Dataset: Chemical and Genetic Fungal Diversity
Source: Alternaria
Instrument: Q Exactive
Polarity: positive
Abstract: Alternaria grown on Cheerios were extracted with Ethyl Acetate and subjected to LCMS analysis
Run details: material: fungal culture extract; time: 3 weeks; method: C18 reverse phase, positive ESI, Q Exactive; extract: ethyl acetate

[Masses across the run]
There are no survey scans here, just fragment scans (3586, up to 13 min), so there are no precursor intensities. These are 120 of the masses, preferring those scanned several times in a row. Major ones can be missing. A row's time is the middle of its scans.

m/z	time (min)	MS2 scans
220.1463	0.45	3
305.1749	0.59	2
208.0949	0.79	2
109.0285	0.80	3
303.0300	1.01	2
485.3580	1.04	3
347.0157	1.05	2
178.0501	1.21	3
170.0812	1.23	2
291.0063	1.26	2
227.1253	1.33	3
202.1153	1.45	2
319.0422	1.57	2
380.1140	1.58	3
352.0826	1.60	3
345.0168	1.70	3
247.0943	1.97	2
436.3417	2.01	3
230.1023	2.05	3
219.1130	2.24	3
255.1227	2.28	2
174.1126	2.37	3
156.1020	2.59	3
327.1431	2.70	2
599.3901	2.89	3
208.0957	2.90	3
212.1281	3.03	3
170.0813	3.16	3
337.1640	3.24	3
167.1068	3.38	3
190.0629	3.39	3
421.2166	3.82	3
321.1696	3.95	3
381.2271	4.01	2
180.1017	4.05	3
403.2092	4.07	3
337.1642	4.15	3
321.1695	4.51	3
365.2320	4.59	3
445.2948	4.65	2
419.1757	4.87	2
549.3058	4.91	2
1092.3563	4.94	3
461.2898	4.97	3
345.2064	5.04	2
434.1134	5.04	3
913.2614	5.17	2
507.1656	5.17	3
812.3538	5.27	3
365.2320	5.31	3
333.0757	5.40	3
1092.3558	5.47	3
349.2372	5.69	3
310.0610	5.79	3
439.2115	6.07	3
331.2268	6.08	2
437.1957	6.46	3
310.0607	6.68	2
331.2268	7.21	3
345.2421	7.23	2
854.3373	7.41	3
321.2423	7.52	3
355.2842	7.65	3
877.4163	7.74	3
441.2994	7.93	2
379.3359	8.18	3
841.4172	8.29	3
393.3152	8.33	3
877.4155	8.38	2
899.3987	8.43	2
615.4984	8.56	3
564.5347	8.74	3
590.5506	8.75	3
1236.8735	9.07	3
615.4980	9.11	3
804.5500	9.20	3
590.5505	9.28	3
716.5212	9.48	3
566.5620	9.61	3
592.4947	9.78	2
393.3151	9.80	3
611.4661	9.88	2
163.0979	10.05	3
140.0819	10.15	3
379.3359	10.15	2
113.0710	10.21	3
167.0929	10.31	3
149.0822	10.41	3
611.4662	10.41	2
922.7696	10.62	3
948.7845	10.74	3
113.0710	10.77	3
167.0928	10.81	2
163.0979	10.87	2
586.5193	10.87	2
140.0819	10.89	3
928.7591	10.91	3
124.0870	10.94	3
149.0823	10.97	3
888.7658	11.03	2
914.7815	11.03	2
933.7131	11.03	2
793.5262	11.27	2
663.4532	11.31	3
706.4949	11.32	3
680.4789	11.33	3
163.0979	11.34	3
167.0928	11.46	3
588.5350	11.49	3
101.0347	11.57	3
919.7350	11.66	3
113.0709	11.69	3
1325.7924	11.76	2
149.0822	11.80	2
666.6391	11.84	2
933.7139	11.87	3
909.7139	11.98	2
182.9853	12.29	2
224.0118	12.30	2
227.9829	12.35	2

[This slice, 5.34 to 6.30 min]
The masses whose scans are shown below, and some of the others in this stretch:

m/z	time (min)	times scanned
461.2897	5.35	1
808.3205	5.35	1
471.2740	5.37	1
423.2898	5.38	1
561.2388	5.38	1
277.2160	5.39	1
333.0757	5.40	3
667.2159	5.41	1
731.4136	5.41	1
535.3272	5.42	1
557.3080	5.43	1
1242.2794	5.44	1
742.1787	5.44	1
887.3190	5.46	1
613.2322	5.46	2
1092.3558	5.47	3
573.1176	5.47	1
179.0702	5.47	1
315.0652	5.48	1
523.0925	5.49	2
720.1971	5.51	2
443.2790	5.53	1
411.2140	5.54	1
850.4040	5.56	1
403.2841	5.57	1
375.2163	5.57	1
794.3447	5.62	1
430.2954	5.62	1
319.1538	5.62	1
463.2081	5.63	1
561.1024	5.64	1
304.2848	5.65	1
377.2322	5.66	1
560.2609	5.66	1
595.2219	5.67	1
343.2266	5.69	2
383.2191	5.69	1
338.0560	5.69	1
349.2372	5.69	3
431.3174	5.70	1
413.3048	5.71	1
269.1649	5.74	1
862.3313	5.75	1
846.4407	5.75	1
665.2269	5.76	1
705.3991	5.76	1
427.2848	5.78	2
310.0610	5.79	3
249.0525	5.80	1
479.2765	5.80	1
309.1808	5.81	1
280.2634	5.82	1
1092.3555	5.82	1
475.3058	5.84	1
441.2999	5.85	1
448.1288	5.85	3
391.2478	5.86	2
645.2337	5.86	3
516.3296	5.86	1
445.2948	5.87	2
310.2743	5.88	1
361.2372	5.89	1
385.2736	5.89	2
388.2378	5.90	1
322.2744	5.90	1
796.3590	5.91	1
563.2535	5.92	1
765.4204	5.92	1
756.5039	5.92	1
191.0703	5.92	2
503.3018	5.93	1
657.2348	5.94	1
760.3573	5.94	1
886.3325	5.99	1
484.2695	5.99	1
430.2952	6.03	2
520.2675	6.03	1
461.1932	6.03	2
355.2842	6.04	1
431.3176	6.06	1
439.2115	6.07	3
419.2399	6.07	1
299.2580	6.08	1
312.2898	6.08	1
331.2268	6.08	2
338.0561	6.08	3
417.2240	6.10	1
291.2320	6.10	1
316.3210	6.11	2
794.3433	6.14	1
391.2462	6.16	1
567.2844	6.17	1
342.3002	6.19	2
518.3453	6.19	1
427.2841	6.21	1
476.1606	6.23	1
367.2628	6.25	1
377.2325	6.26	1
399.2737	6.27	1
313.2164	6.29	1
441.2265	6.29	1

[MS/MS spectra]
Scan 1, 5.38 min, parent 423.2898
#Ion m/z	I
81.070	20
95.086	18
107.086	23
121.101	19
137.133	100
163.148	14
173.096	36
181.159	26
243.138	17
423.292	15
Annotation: Tentative composition C28H39O3+.
Peak assignments: 423.292 = C28H39O3+ precursor | 243.138 = C16H19O2+ | 181.159 = C12H21O+ | 173.096 = C12H13O+ | 163.148 = C12H19+ | 137.133 = C10H17+ | 121.101 = C9H13+ | 107.086 = C8H11+ | 95.086 = C7H11+ | 81.070 = C6H9+

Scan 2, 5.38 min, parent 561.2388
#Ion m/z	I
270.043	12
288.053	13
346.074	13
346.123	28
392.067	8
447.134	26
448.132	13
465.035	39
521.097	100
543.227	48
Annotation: Losses from the precursor: H2O to 543.227.

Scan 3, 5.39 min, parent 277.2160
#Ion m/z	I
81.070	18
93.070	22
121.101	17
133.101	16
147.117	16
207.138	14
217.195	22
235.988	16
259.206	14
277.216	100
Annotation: Ion formula C18H29O2+; adduct and structure open. Class: Fatty Acyls.
Peak assignments: 277.216 = C18H29O2+ precursor | 259.206 = C18H27O+ (loss of H2O) | 217.195 = C16H25+ (loss of C2H4O2) | 207.138 = C13H19O2+ (loss of C5H10) | 147.117 = C11H15+ | 133.101 = C10H13+ | 121.101 = C9H13+ | 93.070 = C7H9+ | 81.070 = C6H9+

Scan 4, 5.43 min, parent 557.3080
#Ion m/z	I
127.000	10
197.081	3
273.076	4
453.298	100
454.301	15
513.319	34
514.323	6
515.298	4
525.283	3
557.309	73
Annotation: C30H46NaO8+; most likely C30H46O8 as [M+Na]+. No structure assigned.
Peak assignments: 557.309 = C30H46NaO8+ precursor | 515.298 = C28H44NaO7+ (loss of C2H2O) | 513.319 = C29H46NaO6+ (loss of CO2) | 453.298 = C27H42NaO4+ | 273.076 = C15H13O5+ | 127.000 = C3H4NaO4+

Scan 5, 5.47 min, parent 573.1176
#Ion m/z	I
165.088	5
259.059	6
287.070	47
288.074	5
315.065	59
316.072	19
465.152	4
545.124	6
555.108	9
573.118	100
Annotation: Tentative composition C34H21O9+. This ion alone may not settle the call.
Peak assignments: 573.118 = C34H21O9+ precursor | 555.108 = C34H19O8+ (loss of H2O) | 545.124 = C33H21O8+ (loss of CO) | 315.065 = C20H11O4+ | 287.070 = C19H11O3+

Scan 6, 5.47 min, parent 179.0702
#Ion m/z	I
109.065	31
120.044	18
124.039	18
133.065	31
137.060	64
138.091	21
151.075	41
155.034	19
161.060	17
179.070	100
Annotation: Ion formula C10H11O3+; adduct and structure open.
Peak assignments: 179.070 = C10H11O3+ precursor | 161.060 = C10H9O2+ (loss of H2O) | 151.075 = C9H11O2+ (loss of CO) | 137.060 = C8H9O2+ (loss of C2H2O) | 133.065 = C9H9O+ (loss of CH2O2) | 109.065 = C7H9O+ (loss of C3H2O2)

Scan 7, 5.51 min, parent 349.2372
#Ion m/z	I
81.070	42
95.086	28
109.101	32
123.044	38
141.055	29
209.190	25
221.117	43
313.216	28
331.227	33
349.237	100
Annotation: Ion formula C21H33O4+; adduct and structure open.
Peak assignments: 349.237 = C21H33O4+ precursor | 331.227 = C21H31O3+ (loss of H2O) | 313.216 = C21H29O2+ (loss of 2 H2O) | 221.117 = C13H17O3+ | 209.190 = C14H25O+ | 141.055 = C7H9O3+ | 123.044 = C7H7O2+ | 109.101 = C8H13+ | 95.086 = C7H11+ | 81.070 = C6H9+

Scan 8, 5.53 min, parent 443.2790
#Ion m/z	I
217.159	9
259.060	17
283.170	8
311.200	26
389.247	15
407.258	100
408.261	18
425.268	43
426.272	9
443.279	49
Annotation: Ion formula C27H39O5+; adduct and structure open.
Peak assignments: 443.279 = C27H39O5+ precursor | 425.268 = C27H37O4+ (loss of H2O) | 407.258 = C27H35O3+ (loss of 2 H2O) | 389.247 = C27H33O2+ (loss of 3 H2O) | 311.200 = C21H27O2+ | 283.170 = C19H23O2+ | 259.060 = C14H11O5+ | 217.159 = C15H21O+

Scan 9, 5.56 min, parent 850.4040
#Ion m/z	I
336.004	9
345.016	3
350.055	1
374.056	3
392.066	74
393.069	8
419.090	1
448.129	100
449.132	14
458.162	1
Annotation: Tentative composition C46H60NO14+. This ion alone may not settle the call.

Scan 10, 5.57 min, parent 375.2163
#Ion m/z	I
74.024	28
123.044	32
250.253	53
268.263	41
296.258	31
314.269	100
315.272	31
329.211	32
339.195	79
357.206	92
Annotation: C22H31O5+; most likely C22H30O5 as [M+H]+. No structure assigned.
Peak assignments: 357.206 = C22H29O4+ (loss of H2O) | 339.195 = C22H27O3+ (loss of 2 H2O) | 329.211 = C21H29O3+ (loss of CH2O2) | 123.044 = C7H7O2+

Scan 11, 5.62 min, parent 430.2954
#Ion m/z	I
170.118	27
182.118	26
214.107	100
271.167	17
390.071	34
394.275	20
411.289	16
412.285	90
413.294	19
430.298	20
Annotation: Likely CCC(C)c1c(O)c(C(=O)C2C3C(C)CC(C)CC3C=CC2C2(C)OC2C)c(O)n1C (C26H39NO4, [M+H]+).
Peak assignments: 430.298 = C26H40NO4+ precursor | 413.294 = C26H39NO3+• | 412.285 = C26H38NO3+ (loss of H2O) | 394.275 = C26H36NO2+ (loss of 2 H2O) | 214.107 = C10H16NO4+ | 182.118 = C10H16NO2+ | 170.118 = C9H16NO2+ (*c1c(O)c(C(C)CC)n(C)c1O)
Chance of each structure for C26H39NO4 [M+H]+: CCC(C)c1c(O)c(C(=O)C2C3C(C)CC(C)CC3C=CC2C2(C)OC2C)c(O)n1C (70%) | C=C(C(C)O)C1C=CC2CC(C)CC(C)C2C1C(O)=C1C(=O)C(C(C)CC)N(C)C1=O (8%) | CC1=CC2CC(C)CC(C)C2C(C(=O)C2=C(O)C(C(C)C)N(C)C2=O)C1C1(C)OC1C (3%) | something else (19%)

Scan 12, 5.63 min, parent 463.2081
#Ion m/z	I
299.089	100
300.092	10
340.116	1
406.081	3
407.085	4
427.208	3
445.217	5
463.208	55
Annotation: Tentative composition C26H32NaO6+.
Peak assignments: 463.208 = C26H32NaO6+ precursor | 299.089 = C15H16NaO5+

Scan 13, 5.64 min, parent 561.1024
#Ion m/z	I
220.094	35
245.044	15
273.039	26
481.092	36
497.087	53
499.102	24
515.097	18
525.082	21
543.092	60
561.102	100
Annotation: Ion formula C29H21O12+; adduct and structure open.
Peak assignments: 561.102 = C29H21O12+ precursor | 543.092 = C29H19O11+ (loss of H2O) | 525.082 = C29H17O10+ (loss of 2 H2O) | 515.097 = C28H19O10+ (loss of CH2O2) | 499.102 = C28H19O9+ (loss of CH2O3) | 497.087 = C28H17O9+ (loss of CH2O2 + H2O) | 481.092 = C28H17O8+ (loss of CH4O4) | 273.039 = C14H9O6+ | 245.044 = C13H9O5+

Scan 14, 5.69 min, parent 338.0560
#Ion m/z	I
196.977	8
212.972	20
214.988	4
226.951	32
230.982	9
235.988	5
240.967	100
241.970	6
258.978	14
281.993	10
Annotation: Likely inorganic or metal-containing ion.

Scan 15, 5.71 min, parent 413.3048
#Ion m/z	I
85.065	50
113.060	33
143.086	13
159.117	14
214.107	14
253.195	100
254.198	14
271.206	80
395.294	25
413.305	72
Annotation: Ion formula C27H41O3+; adduct and structure open. Class: Steroids and steroid derivatives.
Peak assignments: 413.305 = C27H41O3+ precursor | 395.294 = C27H39O2+ (loss of H2O) | 271.206 = C19H27O+ | 253.195 = C19H25+ | 159.117 = C12H15+ | 143.086 = C11H11+ | 113.060 = C6H9O2+ | 85.065 = C5H9O+

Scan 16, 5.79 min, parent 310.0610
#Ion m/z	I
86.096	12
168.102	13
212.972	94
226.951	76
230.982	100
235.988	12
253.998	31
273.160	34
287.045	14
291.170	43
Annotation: Likely inorganic or metal-containing ion.

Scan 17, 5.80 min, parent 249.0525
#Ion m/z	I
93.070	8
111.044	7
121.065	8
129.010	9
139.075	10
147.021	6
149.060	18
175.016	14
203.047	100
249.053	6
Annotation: C10H14ClO5+; most likely C10H13ClO5 as [M+H]+. No structure assigned.
Peak assignments: 249.053 = C10H14ClO5+ precursor | 203.047 = C9H12ClO3+ (loss of CH2O2) | 175.016 = C7H8ClO3+ (loss of C3H6O2) | 149.060 = C9H9O2+ | 147.021 = C6H8ClO2+ | 139.075 = C8H11O2+ | 129.010 = C6H6ClO+ | 121.065 = C8H9O+ | 111.044 = C6H7O2+ | 93.070 = C7H9+

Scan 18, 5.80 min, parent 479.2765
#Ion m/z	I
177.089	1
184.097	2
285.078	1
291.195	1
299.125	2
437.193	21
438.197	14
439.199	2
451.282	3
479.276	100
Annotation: Tentative composition C28H40NaO5+. This ion alone may not settle the call.

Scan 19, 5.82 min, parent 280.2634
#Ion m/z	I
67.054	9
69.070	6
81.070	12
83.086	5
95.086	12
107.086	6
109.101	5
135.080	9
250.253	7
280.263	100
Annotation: Ion formula C18H34NO+; adduct and structure open.
Peak assignments: 280.263 = C18H34NO+ precursor | 250.253 = C17H32N+ (loss of CH2O) | 135.080 = C9H11O+ | 109.101 = C8H13+ | 107.086 = C8H11+ | 95.086 = C7H11+ | 83.086 = C6H11+ | 81.070 = C6H9+ | 69.070 = C5H9+ | 67.054 = C5H7+

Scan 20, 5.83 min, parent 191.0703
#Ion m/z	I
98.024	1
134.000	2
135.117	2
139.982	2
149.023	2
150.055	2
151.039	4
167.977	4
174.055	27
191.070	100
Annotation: Likely calcium adduct ion: CaC5H15N2O3+.

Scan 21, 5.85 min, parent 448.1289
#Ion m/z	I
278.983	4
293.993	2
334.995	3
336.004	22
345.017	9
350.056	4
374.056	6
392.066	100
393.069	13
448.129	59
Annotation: Likely metal adduct ion.

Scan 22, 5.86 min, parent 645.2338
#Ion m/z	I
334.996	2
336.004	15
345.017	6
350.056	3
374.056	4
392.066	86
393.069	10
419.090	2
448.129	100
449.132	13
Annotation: Tentative composition C33H39O13+. The selected precursor is its M+2 isotope peak.

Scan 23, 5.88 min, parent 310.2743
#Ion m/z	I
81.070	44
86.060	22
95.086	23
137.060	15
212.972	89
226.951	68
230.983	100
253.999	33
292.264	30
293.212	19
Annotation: Ion formula C19H36NO2+; adduct and structure open. This scan alone may not settle the call. Much of the strong signal is not assigned to this ion.

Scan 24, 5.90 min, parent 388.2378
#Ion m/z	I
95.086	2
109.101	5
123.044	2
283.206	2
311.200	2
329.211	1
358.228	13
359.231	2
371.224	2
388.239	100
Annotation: Likely metal adduct ion.

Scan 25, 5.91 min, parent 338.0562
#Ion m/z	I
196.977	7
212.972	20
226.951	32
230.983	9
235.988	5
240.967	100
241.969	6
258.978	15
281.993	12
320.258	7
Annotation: Likely inorganic or metal-containing ion.

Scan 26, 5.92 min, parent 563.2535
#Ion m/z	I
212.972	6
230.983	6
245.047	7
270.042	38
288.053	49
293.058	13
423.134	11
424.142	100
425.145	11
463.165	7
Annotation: Ranked ion formulas (unconfirmed): C27H39N4O7S+ 0.17.

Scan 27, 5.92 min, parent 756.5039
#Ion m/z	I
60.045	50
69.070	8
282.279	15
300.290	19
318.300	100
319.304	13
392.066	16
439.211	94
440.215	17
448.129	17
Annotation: By mass alone: 69.070 C5H9+, 60.045 C2H6NO+.

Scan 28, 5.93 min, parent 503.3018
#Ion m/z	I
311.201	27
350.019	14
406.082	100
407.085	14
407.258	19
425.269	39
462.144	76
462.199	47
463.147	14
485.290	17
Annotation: C29H43O7+; most likely C29H42O7 as [M+H]+. No structure assigned. Much of the strong signal is not assigned to this ion.

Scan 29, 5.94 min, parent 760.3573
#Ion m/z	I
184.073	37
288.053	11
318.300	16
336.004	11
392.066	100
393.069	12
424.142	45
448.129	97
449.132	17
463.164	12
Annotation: Unassigned.

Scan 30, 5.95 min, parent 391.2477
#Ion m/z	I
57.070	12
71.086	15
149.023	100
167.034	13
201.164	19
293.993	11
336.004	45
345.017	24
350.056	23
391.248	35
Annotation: C23H35O5+; most likely C23H34O5 as [M+H]+. No structure assigned. This scan alone may not settle the call.
Peak assignments: 391.248 = C23H35O5+ precursor | 201.164 = C15H21+ | 167.034 = C8H7O4+ | 149.023 = C8H5O3+ | 71.086 = C5H11+ | 57.070 = C4H9+

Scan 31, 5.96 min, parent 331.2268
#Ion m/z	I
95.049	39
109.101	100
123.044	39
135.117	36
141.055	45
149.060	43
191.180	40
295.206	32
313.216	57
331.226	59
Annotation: C21H31O3+; most likely C21H30O3 as [M+H]+. No structure assigned. Class: Prenol lipids.
Peak assignments: 331.226 = C21H31O3+ precursor | 313.216 = C21H29O2+ (loss of H2O) | 295.206 = C21H27O+ (loss of 2 H2O) | 191.180 = C14H23+ | 149.060 = C9H9O2+ | 141.055 = C7H9O3+ | 135.117 = C10H15+ | 123.044 = C7H7O2+ | 109.101 = C8H13+ | 95.049 = C6H7O+

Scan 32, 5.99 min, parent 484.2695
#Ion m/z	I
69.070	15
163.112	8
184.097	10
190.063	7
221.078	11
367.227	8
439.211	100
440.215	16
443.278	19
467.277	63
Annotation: Losses from the precursor: C2H7N to 439.211. By mass alone: 163.112 C11H15O+, 69.070 C5H9+.

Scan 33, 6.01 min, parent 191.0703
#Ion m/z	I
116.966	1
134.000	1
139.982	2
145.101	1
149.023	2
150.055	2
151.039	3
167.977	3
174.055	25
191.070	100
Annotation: Likely calcium adduct ion: CaC5H15N2O3+.

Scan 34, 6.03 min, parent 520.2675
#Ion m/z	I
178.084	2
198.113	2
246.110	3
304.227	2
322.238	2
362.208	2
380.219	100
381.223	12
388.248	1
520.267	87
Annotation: C29H39NNaO6+; most likely C29H39NO6 as [M+Na]+. No structure assigned.
Peak assignments: 520.267 = C29H39NNaO6+ precursor | 380.219 = C22H31NNaO3+

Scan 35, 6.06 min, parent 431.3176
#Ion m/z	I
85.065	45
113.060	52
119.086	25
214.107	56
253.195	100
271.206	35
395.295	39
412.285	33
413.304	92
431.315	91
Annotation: C27H43O4+; most likely C27H42O4 as [M+H]+. No structure assigned. Class: Steroids and steroid derivatives.
Peak assignments: 431.315 = C27H43O4+ precursor | 413.304 = C27H41O3+ (loss of H2O) | 395.295 = C27H39O2+ (loss of 2 H2O) | 271.206 = C19H27O+ | 253.195 = C19H25+ | 119.086 = C9H11+ | 113.060 = C6H9O2+ | 85.065 = C5H9O+

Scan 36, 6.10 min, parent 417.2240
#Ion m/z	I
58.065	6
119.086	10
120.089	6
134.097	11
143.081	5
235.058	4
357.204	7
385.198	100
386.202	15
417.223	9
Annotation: C22H34NaO6+; most likely C22H34O6 as [M+Na]+. No structure assigned.
Peak assignments: 417.223 = C22H34NaO6+ precursor | 385.198 = C21H30NaO5+ (loss of CH4O) | 357.204 = C20H30NaO4+ (loss of C2H4O2) | 119.086 = C9H11+

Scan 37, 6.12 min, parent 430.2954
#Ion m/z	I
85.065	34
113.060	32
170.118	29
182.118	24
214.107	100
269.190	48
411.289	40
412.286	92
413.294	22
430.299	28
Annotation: Tentative composition C26H40NO4+.
Peak assignments: 430.299 = C26H40NO4+ precursor | 413.294 = C26H39NO3+• | 412.286 = C26H38NO3+ (loss of H2O) | 269.190 = C19H25O+ | 214.107 = C10H16NO4+ | 182.118 = C10H16NO2+ | 170.118 = C9H16NO2+ | 113.060 = C6H9O2+ | 85.065 = C5H9O+

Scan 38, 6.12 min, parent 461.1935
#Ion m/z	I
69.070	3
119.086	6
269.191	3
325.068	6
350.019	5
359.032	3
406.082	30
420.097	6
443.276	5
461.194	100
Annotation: C26H30NaO6+; most likely C26H30O6 as [M+Na]+. No structure assigned.

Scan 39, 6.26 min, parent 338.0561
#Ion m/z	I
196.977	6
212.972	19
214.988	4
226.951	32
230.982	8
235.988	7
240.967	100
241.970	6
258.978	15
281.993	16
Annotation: Likely inorganic or metal-containing ion.

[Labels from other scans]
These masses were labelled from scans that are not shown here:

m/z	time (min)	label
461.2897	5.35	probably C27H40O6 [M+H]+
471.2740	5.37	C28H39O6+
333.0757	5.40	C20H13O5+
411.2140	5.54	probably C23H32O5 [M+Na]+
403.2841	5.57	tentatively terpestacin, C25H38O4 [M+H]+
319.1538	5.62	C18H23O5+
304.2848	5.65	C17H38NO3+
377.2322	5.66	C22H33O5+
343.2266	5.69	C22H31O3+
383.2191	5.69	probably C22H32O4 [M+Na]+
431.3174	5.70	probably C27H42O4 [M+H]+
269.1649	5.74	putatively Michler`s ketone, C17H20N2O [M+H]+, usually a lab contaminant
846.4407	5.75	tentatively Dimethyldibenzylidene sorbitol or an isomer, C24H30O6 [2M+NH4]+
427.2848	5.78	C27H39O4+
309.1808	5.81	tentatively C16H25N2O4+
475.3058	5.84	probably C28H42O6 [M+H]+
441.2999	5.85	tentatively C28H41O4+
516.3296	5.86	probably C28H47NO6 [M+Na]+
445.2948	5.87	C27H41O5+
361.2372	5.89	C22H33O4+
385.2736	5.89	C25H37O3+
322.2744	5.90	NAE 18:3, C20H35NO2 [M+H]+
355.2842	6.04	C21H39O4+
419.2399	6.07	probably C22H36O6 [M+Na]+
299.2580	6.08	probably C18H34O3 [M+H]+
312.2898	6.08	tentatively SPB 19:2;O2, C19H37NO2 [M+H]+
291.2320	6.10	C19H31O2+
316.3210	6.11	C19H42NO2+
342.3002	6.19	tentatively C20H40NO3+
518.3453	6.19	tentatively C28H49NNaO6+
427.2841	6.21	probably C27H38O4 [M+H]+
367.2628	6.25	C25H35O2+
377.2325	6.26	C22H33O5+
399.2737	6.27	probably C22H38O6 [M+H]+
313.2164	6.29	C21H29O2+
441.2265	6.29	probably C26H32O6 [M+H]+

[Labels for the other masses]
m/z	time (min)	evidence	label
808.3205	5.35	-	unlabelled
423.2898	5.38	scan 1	tentatively C28H39O3+
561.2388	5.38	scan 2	unlabelled
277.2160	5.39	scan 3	C18H29O2+
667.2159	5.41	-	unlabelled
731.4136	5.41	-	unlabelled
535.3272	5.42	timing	probably [M+H]+ of the molecule that gives 557.3080 (C30H46O8)
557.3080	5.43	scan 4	probably C30H46O8 [M+Na]+
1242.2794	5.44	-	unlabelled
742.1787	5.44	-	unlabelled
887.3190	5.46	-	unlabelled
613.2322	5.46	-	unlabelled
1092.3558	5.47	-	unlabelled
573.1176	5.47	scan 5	tentatively C34H21O9+
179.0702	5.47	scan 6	C10H11O3+
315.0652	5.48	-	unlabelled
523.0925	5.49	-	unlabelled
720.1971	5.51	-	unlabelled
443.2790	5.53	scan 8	C27H39O5+
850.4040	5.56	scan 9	tentatively C46H60NO14+
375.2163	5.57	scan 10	probably C22H30O5 [M+H]+
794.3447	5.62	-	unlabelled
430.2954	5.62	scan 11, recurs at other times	likely CCC(C)c1c(O)c(C(=O)C2C3C(C)CC(C)CC3C=CC2C2(C)OC2C)c(O)n1C, C26H39NO4 [M+H]+ (perhaps background, or a peak's tail)
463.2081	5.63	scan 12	tentatively C26H32NaO6+
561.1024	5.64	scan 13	C29H21O12+
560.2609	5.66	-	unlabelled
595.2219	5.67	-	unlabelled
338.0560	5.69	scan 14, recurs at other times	probably an inorganic or metal-containing ion (perhaps background, or a peak's tail)
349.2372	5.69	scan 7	C21H33O4+
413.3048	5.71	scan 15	C27H41O3+
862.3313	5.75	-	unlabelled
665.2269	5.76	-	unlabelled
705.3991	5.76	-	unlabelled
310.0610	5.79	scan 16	probably an inorganic or metal-containing ion
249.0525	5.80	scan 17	probably C10H13ClO5 [M+H]+
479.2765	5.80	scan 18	tentatively C28H40NaO5+
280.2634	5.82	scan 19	C18H34NO+
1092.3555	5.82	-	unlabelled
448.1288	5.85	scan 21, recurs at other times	probably a metal adduct ion (perhaps background, or a peak's tail)
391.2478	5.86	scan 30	probably C23H34O5 [M+H]+
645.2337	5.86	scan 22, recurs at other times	perhaps an isotope peak of C33H39O13+ (perhaps background, or a peak's tail)
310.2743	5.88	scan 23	probably C19H36NO2+ (the spectrum may be mixed)
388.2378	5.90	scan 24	probably a metal adduct ion
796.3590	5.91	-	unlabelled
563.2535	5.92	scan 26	unlabelled
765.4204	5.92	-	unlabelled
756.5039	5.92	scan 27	unlabelled
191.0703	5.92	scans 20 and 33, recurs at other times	probably a calcium adduct ion (perhaps background, or a peak's tail)
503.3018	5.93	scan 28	probably C29H42O7 [M+H]+ (the spectrum may be mixed)
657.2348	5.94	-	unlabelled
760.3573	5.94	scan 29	unlabelled
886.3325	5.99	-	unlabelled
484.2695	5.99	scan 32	unlabelled
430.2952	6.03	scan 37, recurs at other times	tentatively C26H40NO4+ (perhaps background, or a peak's tail)
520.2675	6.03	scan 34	probably C29H39NO6 [M+Na]+
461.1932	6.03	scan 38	probably C26H30O6 [M+Na]+
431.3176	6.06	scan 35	probably C27H42O4 [M+H]+
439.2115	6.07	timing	probably [M+H]+ of the molecule that gives 461.1932 (C26H30O6)
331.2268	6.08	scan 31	probably C21H30O3 [M+H]+
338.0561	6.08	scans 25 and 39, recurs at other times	probably an inorganic or metal-containing ion (perhaps background, or a peak's tail)
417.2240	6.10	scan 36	probably C22H34O6 [M+Na]+
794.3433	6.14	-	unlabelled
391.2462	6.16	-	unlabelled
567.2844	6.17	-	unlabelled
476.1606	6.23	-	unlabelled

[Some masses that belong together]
- At 5.43 min, 2 masses probably come from one molecule, C30H46O8: 557.3080 [M+Na]+ and 535.3272 [M+H]+.
- At 6.03 min, 2 masses probably come from one molecule, C26H30O6: 461.1932 [M+Na]+ and 439.2115 [M+H]+.